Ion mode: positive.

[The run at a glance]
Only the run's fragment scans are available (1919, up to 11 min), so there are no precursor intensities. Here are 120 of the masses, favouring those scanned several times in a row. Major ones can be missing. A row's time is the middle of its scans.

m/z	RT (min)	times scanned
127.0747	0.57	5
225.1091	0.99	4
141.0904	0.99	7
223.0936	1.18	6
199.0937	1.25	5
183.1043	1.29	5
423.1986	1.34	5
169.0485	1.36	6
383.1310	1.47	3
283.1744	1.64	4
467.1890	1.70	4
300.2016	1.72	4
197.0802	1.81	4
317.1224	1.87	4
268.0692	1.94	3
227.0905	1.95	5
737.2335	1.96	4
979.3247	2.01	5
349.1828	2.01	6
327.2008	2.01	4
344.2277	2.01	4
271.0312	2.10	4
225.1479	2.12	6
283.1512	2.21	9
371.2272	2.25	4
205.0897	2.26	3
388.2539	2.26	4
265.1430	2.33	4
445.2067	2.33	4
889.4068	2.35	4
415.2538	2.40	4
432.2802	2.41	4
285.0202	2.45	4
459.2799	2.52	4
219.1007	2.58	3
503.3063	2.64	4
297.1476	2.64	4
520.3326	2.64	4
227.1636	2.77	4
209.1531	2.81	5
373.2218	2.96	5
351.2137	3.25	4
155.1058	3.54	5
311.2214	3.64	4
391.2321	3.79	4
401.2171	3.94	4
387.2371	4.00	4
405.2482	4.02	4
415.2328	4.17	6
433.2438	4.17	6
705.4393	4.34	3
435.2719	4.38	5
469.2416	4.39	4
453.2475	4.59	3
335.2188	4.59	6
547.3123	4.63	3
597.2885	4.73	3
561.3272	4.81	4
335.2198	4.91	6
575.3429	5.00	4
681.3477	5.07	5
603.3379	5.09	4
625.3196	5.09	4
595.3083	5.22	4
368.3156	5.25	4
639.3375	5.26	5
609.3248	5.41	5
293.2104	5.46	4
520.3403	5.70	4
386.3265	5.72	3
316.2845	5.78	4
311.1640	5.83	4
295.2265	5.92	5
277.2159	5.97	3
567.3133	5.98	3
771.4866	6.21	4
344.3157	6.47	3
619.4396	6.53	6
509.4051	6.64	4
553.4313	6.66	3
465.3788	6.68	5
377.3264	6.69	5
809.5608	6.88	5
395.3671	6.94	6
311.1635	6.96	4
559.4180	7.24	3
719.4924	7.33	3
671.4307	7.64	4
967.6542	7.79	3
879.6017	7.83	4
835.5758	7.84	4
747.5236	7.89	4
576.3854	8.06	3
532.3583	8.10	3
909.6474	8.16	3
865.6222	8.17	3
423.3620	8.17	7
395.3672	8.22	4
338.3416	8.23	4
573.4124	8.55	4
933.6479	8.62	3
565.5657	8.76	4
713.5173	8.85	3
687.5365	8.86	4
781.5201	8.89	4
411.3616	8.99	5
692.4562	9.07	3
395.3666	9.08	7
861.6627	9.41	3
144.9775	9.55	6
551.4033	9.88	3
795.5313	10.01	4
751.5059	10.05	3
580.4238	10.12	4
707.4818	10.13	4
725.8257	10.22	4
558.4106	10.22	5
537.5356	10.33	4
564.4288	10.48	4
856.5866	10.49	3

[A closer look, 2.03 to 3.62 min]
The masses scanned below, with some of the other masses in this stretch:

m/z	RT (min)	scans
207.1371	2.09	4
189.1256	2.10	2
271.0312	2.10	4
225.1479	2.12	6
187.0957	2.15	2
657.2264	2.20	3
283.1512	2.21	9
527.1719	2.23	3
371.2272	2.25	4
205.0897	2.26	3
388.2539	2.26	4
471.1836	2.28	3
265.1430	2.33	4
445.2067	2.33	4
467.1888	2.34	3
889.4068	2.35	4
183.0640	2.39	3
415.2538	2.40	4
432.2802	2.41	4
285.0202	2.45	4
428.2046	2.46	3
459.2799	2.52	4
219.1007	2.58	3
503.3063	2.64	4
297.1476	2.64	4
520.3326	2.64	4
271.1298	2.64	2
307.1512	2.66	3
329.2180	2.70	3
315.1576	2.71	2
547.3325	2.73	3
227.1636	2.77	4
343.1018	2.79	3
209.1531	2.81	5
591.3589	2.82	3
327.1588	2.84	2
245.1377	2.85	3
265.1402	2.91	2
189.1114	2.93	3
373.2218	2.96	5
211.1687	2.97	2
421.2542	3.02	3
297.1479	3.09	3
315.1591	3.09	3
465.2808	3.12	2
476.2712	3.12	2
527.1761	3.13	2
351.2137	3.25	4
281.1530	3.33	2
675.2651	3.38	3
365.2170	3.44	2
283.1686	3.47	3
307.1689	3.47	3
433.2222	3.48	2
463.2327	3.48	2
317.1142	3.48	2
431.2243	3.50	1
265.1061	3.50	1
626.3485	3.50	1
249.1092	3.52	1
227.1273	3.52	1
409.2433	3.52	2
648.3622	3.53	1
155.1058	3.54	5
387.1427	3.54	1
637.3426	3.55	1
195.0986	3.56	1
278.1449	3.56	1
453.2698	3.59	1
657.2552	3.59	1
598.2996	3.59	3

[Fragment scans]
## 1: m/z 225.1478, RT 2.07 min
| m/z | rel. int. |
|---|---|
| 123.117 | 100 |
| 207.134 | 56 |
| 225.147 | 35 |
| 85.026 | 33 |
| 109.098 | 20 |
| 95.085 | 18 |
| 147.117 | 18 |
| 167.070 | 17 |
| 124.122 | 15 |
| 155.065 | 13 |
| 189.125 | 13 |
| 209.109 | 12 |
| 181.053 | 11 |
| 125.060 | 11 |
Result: Composition C13H21O3+; not identified further.

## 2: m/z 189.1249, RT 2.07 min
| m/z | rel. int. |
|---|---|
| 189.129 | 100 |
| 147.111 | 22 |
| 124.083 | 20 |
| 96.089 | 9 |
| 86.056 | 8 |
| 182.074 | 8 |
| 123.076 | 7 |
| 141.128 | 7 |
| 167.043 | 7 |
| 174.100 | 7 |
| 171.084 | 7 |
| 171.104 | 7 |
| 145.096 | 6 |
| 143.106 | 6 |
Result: No formula scored well. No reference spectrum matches.

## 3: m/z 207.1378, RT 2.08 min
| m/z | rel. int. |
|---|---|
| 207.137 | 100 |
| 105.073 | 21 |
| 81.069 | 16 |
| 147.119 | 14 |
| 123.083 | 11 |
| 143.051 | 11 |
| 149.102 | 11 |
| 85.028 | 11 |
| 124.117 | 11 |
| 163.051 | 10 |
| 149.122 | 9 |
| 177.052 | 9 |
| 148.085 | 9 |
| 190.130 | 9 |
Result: Tentative composition C13H19O2+.

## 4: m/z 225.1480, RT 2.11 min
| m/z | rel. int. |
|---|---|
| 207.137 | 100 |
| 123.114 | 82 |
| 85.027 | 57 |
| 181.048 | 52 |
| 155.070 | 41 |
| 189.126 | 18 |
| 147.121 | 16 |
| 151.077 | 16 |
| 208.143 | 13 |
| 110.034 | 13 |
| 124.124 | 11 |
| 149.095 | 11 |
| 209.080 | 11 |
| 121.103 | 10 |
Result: Composition C13H21O3+; not identified further. A better scan would help confirm this. Confidence 0.97.
Fragment ions: 207.137: C13H19O2+ | 189.126: C13H17O+ | 155.070: C8H11O3+ | 149.095: C10H13O+ | 85.027: C4H5O2+
Candidates for C13H20O3 [M+H]+, with the chance of each: 13% CC12CCC(O)C(C)(C)C13C=CC(C2)OO3 | 6% CC(=O)C=CC12OC1(C)CC(O)CC2(C)C | 4% CC12CCC3(OO1)C(C)(C)CC=CC3(C)O2 | 77% other

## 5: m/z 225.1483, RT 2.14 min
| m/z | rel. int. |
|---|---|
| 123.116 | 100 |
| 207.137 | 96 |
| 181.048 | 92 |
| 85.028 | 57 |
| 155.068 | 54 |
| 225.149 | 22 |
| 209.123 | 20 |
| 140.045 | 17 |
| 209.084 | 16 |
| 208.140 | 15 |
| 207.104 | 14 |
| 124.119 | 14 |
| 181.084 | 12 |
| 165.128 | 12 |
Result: Composition C13H21O3+; not identified further. A better scan would help confirm this. Confidence 0.95.
Fragment ions: 225.149: C13H21O3+ (precursor) | 207.137: C13H19O2+ | 181.084: C10H13O3+ | 123.116: C9H15+ | 85.028: C4H5O2+

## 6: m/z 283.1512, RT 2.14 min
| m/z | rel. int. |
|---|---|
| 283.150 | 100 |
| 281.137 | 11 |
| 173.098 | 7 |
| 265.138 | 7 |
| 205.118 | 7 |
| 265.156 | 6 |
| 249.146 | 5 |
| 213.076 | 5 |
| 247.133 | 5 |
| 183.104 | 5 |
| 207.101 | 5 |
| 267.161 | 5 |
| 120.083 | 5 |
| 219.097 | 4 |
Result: Tentative composition C13H24NaO5+. A better scan would help confirm this.

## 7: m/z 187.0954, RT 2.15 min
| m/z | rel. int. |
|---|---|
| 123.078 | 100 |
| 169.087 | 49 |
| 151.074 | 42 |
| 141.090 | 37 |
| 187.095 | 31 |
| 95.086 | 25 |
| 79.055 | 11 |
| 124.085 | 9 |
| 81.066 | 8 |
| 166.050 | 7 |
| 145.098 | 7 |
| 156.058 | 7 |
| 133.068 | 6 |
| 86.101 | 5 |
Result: Composition C9H15O4+; not identified further. A better scan would help confirm this.

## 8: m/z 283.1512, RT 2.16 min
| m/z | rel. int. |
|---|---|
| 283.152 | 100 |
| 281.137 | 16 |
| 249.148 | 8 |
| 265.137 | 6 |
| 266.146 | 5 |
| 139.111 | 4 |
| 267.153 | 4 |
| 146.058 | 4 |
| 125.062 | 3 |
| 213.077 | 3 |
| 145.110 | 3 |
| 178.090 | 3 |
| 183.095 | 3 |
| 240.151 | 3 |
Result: Small ions: 139.111 C9H15O+. No formula scored well. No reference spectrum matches.

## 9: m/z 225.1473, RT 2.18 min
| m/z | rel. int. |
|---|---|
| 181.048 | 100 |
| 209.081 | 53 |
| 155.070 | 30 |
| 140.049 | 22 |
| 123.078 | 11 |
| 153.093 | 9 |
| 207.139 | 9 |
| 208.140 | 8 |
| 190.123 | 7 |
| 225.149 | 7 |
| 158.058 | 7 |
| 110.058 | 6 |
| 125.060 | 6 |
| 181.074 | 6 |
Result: Composition C13H21O3+; not identified further. A better scan would help confirm this. Much of the strong signal is not assigned to this ion.

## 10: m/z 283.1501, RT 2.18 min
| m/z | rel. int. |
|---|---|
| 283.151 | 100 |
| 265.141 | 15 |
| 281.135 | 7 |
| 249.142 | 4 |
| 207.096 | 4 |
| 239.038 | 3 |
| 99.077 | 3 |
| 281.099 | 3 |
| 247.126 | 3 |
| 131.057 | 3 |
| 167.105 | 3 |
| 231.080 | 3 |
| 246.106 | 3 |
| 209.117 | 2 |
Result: Tentative composition C13H24NaO5+. A better scan would help confirm this.

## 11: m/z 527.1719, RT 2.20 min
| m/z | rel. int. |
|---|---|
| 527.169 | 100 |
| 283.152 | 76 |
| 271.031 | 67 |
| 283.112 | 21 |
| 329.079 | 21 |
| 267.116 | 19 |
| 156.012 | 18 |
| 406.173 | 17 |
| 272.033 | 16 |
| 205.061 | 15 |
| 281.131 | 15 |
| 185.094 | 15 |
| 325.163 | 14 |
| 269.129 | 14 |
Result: Tentative composition C22H32NaO13+. A better scan would help confirm this.

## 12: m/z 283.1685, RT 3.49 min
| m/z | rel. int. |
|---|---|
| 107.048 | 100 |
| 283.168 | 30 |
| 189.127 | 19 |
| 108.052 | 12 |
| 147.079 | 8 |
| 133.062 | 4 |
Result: Composition C19H23O2+; not identified further. A better scan would help confirm this. Confidence 0.92.
Fragment ions: 283.168: C19H23O2+ (precursor) | 189.127: C13H17O+ | 147.079: C10H11O+ | 107.048: C7H7O+

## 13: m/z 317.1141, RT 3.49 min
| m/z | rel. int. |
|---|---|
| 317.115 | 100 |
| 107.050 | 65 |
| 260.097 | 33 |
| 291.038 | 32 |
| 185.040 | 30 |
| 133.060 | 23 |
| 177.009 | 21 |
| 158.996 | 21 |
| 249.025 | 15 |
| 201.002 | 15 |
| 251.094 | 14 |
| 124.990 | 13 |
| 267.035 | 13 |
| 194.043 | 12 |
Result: Tentative composition C19H18NaO3+. Another ion of the same compound would help confirm this. Much of the strong signal is not assigned to this ion.

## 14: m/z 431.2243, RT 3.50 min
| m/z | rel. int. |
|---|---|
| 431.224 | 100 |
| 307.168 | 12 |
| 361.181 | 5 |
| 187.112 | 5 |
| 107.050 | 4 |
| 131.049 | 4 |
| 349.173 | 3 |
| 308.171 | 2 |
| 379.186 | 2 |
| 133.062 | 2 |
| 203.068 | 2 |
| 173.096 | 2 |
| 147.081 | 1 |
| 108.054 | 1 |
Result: Composition C19H36NaO9+; not identified further. Another ion of the same compound would help confirm this.

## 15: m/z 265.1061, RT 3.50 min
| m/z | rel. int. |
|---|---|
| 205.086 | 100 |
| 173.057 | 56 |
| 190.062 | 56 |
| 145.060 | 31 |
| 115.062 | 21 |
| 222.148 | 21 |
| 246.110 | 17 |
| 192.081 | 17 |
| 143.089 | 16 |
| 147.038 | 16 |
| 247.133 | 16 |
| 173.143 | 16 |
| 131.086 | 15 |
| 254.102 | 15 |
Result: Tentative composition C14H17O5+. Much of the strong signal is not assigned to this ion.

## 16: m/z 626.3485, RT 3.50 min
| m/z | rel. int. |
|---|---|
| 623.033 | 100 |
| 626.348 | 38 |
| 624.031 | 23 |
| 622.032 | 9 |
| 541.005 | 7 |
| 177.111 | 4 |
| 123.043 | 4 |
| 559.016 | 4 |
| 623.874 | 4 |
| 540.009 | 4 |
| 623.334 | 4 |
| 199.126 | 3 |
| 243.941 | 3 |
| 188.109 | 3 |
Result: Tentative composition C30H53NNaO11+. Another ion of the same compound would help confirm this. Much of the strong signal is not assigned to this ion.

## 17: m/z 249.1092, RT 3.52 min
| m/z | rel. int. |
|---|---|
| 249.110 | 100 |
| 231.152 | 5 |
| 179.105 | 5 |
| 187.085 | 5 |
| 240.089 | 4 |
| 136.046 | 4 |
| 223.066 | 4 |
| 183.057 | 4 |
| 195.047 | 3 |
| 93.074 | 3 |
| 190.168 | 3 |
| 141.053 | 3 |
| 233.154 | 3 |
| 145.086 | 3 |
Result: Tentative composition C12H18NaO4+. A better scan would help confirm this.

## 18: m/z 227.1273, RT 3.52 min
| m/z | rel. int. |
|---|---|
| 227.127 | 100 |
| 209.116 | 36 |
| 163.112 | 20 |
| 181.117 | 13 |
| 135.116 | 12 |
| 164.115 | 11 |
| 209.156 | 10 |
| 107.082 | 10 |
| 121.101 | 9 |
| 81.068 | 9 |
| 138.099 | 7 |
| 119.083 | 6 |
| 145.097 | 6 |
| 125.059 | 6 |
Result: Composition C12H19O4+; not identified further.

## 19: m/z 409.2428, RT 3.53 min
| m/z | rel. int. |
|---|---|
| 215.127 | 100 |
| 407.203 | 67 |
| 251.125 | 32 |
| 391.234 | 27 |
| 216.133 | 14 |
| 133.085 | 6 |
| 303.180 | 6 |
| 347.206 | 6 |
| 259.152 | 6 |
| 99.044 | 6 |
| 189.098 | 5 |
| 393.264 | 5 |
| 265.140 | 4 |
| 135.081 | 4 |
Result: Tentative composition C19H37O9+. A better scan would help confirm this.

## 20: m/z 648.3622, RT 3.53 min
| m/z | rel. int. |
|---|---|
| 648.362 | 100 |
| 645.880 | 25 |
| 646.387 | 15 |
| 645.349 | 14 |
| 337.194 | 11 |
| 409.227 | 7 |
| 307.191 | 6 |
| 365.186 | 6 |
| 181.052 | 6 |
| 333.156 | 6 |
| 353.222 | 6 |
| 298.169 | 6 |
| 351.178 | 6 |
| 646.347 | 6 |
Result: No formula scored well. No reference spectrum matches.

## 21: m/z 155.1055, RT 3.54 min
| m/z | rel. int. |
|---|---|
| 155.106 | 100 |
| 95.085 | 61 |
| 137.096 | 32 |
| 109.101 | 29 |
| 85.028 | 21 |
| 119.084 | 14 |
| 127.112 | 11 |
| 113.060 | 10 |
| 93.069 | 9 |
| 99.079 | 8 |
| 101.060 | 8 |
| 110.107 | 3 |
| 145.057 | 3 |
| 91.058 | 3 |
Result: Composition C9H15O2+; not identified further. Confidence 1.00.
Fragment ions: 155.106: C9H15O2+ (precursor) | 137.096: C9H13O+ | 119.084: C9H11+ | 113.060: C6H9O2+ | 109.101: C8H13+ | 101.060: C5H9O2+ | 99.079: C6H11O+ | 95.085: C7H11+ | 93.069: C7H9+ | 85.028: C4H5O2+

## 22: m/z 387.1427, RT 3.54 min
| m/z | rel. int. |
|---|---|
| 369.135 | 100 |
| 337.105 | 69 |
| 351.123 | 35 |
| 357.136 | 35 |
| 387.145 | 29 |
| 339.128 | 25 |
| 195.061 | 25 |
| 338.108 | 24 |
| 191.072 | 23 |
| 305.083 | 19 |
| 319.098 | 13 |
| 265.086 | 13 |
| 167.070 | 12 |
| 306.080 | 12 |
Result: Tentative composition C21H23O7+. A better scan would help confirm this.

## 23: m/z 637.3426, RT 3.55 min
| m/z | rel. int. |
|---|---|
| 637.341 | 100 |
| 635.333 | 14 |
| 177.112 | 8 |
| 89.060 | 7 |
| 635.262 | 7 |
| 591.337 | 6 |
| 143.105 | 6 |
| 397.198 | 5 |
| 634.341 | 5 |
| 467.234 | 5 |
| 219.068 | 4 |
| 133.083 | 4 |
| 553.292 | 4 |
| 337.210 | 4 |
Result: Mass differences fit CH2O2 to 591.337. Small ions: 89.060 C4H9O2+. Commonly read as 89.060 (polyethylene glycol unit), though other structures fit. No formula scored well. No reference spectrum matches.

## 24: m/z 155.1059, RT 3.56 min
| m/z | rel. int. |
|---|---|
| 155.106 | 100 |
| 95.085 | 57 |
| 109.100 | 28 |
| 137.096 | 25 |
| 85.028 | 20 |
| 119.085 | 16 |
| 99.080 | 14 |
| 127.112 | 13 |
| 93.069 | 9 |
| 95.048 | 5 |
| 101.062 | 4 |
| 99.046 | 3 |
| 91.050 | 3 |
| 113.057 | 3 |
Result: Composition C9H15O2+; not identified further. Confidence 1.00.
Fragment ions: 155.106: C9H15O2+ (precursor) | 137.096: C9H13O+ | 127.112: C8H15O+ | 119.085: C9H11+ | 109.100: C8H13+ | 99.080: C6H11O+ | 95.085: C7H11+ | 95.048: C6H7O+ | 93.069: C7H9+ | 85.028: C4H5O2+

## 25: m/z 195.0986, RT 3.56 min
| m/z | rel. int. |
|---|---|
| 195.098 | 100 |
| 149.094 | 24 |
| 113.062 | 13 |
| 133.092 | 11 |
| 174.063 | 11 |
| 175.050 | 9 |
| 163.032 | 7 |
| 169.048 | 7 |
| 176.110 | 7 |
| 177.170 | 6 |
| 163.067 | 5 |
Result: Tentative composition C9H16NaO3+. A better scan would help confirm this.

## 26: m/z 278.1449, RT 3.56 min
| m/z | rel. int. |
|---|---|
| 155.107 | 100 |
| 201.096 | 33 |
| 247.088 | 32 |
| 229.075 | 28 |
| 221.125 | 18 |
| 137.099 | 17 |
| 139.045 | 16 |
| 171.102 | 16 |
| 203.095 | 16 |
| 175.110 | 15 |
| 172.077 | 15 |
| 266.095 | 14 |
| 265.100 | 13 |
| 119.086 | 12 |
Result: No formula scored well. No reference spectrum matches.

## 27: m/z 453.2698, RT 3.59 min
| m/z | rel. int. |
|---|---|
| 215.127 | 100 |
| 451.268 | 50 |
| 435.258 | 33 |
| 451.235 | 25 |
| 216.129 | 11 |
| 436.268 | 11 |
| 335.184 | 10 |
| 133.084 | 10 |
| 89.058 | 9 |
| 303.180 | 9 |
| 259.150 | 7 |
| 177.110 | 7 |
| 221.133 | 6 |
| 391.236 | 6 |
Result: Ion C21H41O10+, likely [M+H]+ of C21H40O10; structure open. A better scan would help confirm this. Confidence 0.76.
Fragment ions: 435.258: C21H39O9+ | 335.184: C19H27O5+ | 303.180: C15H27O6+ | 215.127: C11H19O4+
Candidates for C21H40O10 [M+H]+, with the chance of each: 15% O=C(O)CCCCCCCC(=O)OCCOCCOCCOCCOCCOCCO (in silico) | 85% other

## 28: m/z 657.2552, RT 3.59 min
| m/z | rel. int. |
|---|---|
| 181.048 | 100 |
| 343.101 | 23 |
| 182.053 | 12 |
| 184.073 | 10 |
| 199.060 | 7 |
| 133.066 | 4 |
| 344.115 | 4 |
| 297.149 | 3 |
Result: Tentative composition C34H41O13+. A better scan would help confirm this. Confidence 0.83.
Fragment ions: 343.101: C15H19O9+ | 181.048: C9H9O4+

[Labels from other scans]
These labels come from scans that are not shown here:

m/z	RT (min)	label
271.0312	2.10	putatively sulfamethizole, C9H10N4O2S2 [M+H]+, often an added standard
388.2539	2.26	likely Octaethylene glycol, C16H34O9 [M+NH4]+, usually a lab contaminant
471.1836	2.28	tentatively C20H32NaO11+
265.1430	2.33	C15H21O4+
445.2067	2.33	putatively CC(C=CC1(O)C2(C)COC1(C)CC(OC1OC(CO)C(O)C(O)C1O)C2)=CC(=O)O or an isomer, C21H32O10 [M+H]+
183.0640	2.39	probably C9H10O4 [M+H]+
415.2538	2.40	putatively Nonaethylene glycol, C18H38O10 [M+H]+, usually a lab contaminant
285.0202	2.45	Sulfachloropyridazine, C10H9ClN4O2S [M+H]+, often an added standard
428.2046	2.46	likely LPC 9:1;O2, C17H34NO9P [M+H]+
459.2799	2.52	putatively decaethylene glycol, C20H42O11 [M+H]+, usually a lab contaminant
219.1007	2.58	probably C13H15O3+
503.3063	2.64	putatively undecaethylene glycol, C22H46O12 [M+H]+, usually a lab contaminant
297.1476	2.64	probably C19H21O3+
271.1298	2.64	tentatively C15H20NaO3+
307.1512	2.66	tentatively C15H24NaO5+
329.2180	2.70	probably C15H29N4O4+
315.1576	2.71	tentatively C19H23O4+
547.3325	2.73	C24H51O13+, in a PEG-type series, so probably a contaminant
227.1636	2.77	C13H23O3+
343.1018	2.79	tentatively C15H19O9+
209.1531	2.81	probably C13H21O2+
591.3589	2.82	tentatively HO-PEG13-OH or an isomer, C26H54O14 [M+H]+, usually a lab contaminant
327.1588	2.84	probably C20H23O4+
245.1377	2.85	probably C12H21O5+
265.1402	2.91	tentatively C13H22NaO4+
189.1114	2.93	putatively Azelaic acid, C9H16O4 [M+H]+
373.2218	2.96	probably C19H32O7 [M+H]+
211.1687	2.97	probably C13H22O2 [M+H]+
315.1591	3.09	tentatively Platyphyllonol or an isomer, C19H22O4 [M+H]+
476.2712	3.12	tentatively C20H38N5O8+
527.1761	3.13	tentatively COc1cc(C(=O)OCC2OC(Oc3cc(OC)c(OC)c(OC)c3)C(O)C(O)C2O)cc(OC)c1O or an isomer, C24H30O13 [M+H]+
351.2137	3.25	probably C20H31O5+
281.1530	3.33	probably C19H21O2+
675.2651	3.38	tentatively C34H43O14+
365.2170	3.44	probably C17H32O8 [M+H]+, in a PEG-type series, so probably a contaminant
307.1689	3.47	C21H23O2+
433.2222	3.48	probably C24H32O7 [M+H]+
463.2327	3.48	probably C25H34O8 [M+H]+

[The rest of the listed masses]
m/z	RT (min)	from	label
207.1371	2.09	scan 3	tentatively C13H19O2+
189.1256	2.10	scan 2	unassigned
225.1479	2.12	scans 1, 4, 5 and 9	probably C13H21O3+
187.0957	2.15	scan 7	probably C9H15O4+
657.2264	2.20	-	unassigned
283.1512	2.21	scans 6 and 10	tentatively C13H24NaO5+
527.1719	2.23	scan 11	tentatively C22H32NaO13+
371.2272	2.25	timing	probably [M+H]+ of the molecule that gives 388.2539 (likely Octaethylene glycol), usually a lab contaminant
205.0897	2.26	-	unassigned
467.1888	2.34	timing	probably [M+Na]+ of the molecule that gives 445.2067 (C21H32O10)
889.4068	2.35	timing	probably [2M+H]+ of the molecule that gives 445.2067 (C21H32O10)
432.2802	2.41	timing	probably [M+NH4]+ of the molecule that gives 415.2538 (putatively Nonaethylene glycol), usually a lab contaminant
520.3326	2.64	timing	probably [M+NH4]+ of the molecule that gives 503.3063 (putatively undecaethylene glycol), usually a lab contaminant
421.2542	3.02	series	probably a PEG-type polymer or detergent, in a series with steps of C2H4O
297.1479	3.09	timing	probably [M+H-H2O]+ of the molecule that gives 315.1591 (tentatively Platyphyllonol or an isomer)
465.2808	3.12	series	probably a PEG-type polymer or detergent, in a series with steps of C2H4O
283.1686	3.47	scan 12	probably C19H23O2+
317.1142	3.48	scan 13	tentatively C19H18NaO3+ (the spectrum may be mixed)
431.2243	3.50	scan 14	probably C19H36NaO9+
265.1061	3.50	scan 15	tentatively C14H17O5+ (the spectrum may be mixed)
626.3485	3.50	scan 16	tentatively C30H53NNaO11+ (the spectrum may be mixed)
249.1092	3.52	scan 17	tentatively C12H18NaO4+
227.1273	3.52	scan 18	probably C12H19O4+
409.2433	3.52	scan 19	tentatively C19H37O9+, in a PEG-type series, so probably a contaminant
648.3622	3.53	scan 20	unassigned
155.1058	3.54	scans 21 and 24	C9H15O2+
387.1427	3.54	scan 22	tentatively C21H23O7+
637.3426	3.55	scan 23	unassigned
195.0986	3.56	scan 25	tentatively C9H16NaO3+
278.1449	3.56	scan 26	unassigned
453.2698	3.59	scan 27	probably C21H40O10 [M+H]+, in a PEG-type series, so probably a contaminant
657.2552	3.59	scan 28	tentatively C34H41O13+
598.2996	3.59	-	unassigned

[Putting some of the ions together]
- At 2.26 min, 2 masses probably come from one molecule, likely Octaethylene glycol (C16H34O9), usually a lab contaminant: 388.2539 [M+NH4]+ and 371.2272 [M+H]+.
- At 2.33 min, 3 masses probably come from one molecule, putatively CC(C=CC1(O)C2(C)COC1(C)CC(OC1OC(CO)C(O)C(O)C1O)C2)=CC(=O)O or an isomer (C21H32O10): 445.2067 [M+H]+, 467.1888 [M+Na]+ and 889.4068 [2M+H]+.
- At 2.40 min, 2 masses probably come from one molecule, putatively Nonaethylene glycol (C18H38O10), usually a lab contaminant: 415.2538 [M+H]+ and 432.2802 [M+NH4]+.
- At 2.64 min, 2 masses probably come from one molecule, putatively undecaethylene glycol (C22H46O12), usually a lab contaminant: 503.3063 [M+H]+ and 520.3326 [M+NH4]+.
- At 3.09 min, 2 masses probably come from one molecule, tentatively Platyphyllonol or an isomer (C19H22O4): 315.1591 [M+H]+ and 297.1479 [M+H-H2O]+.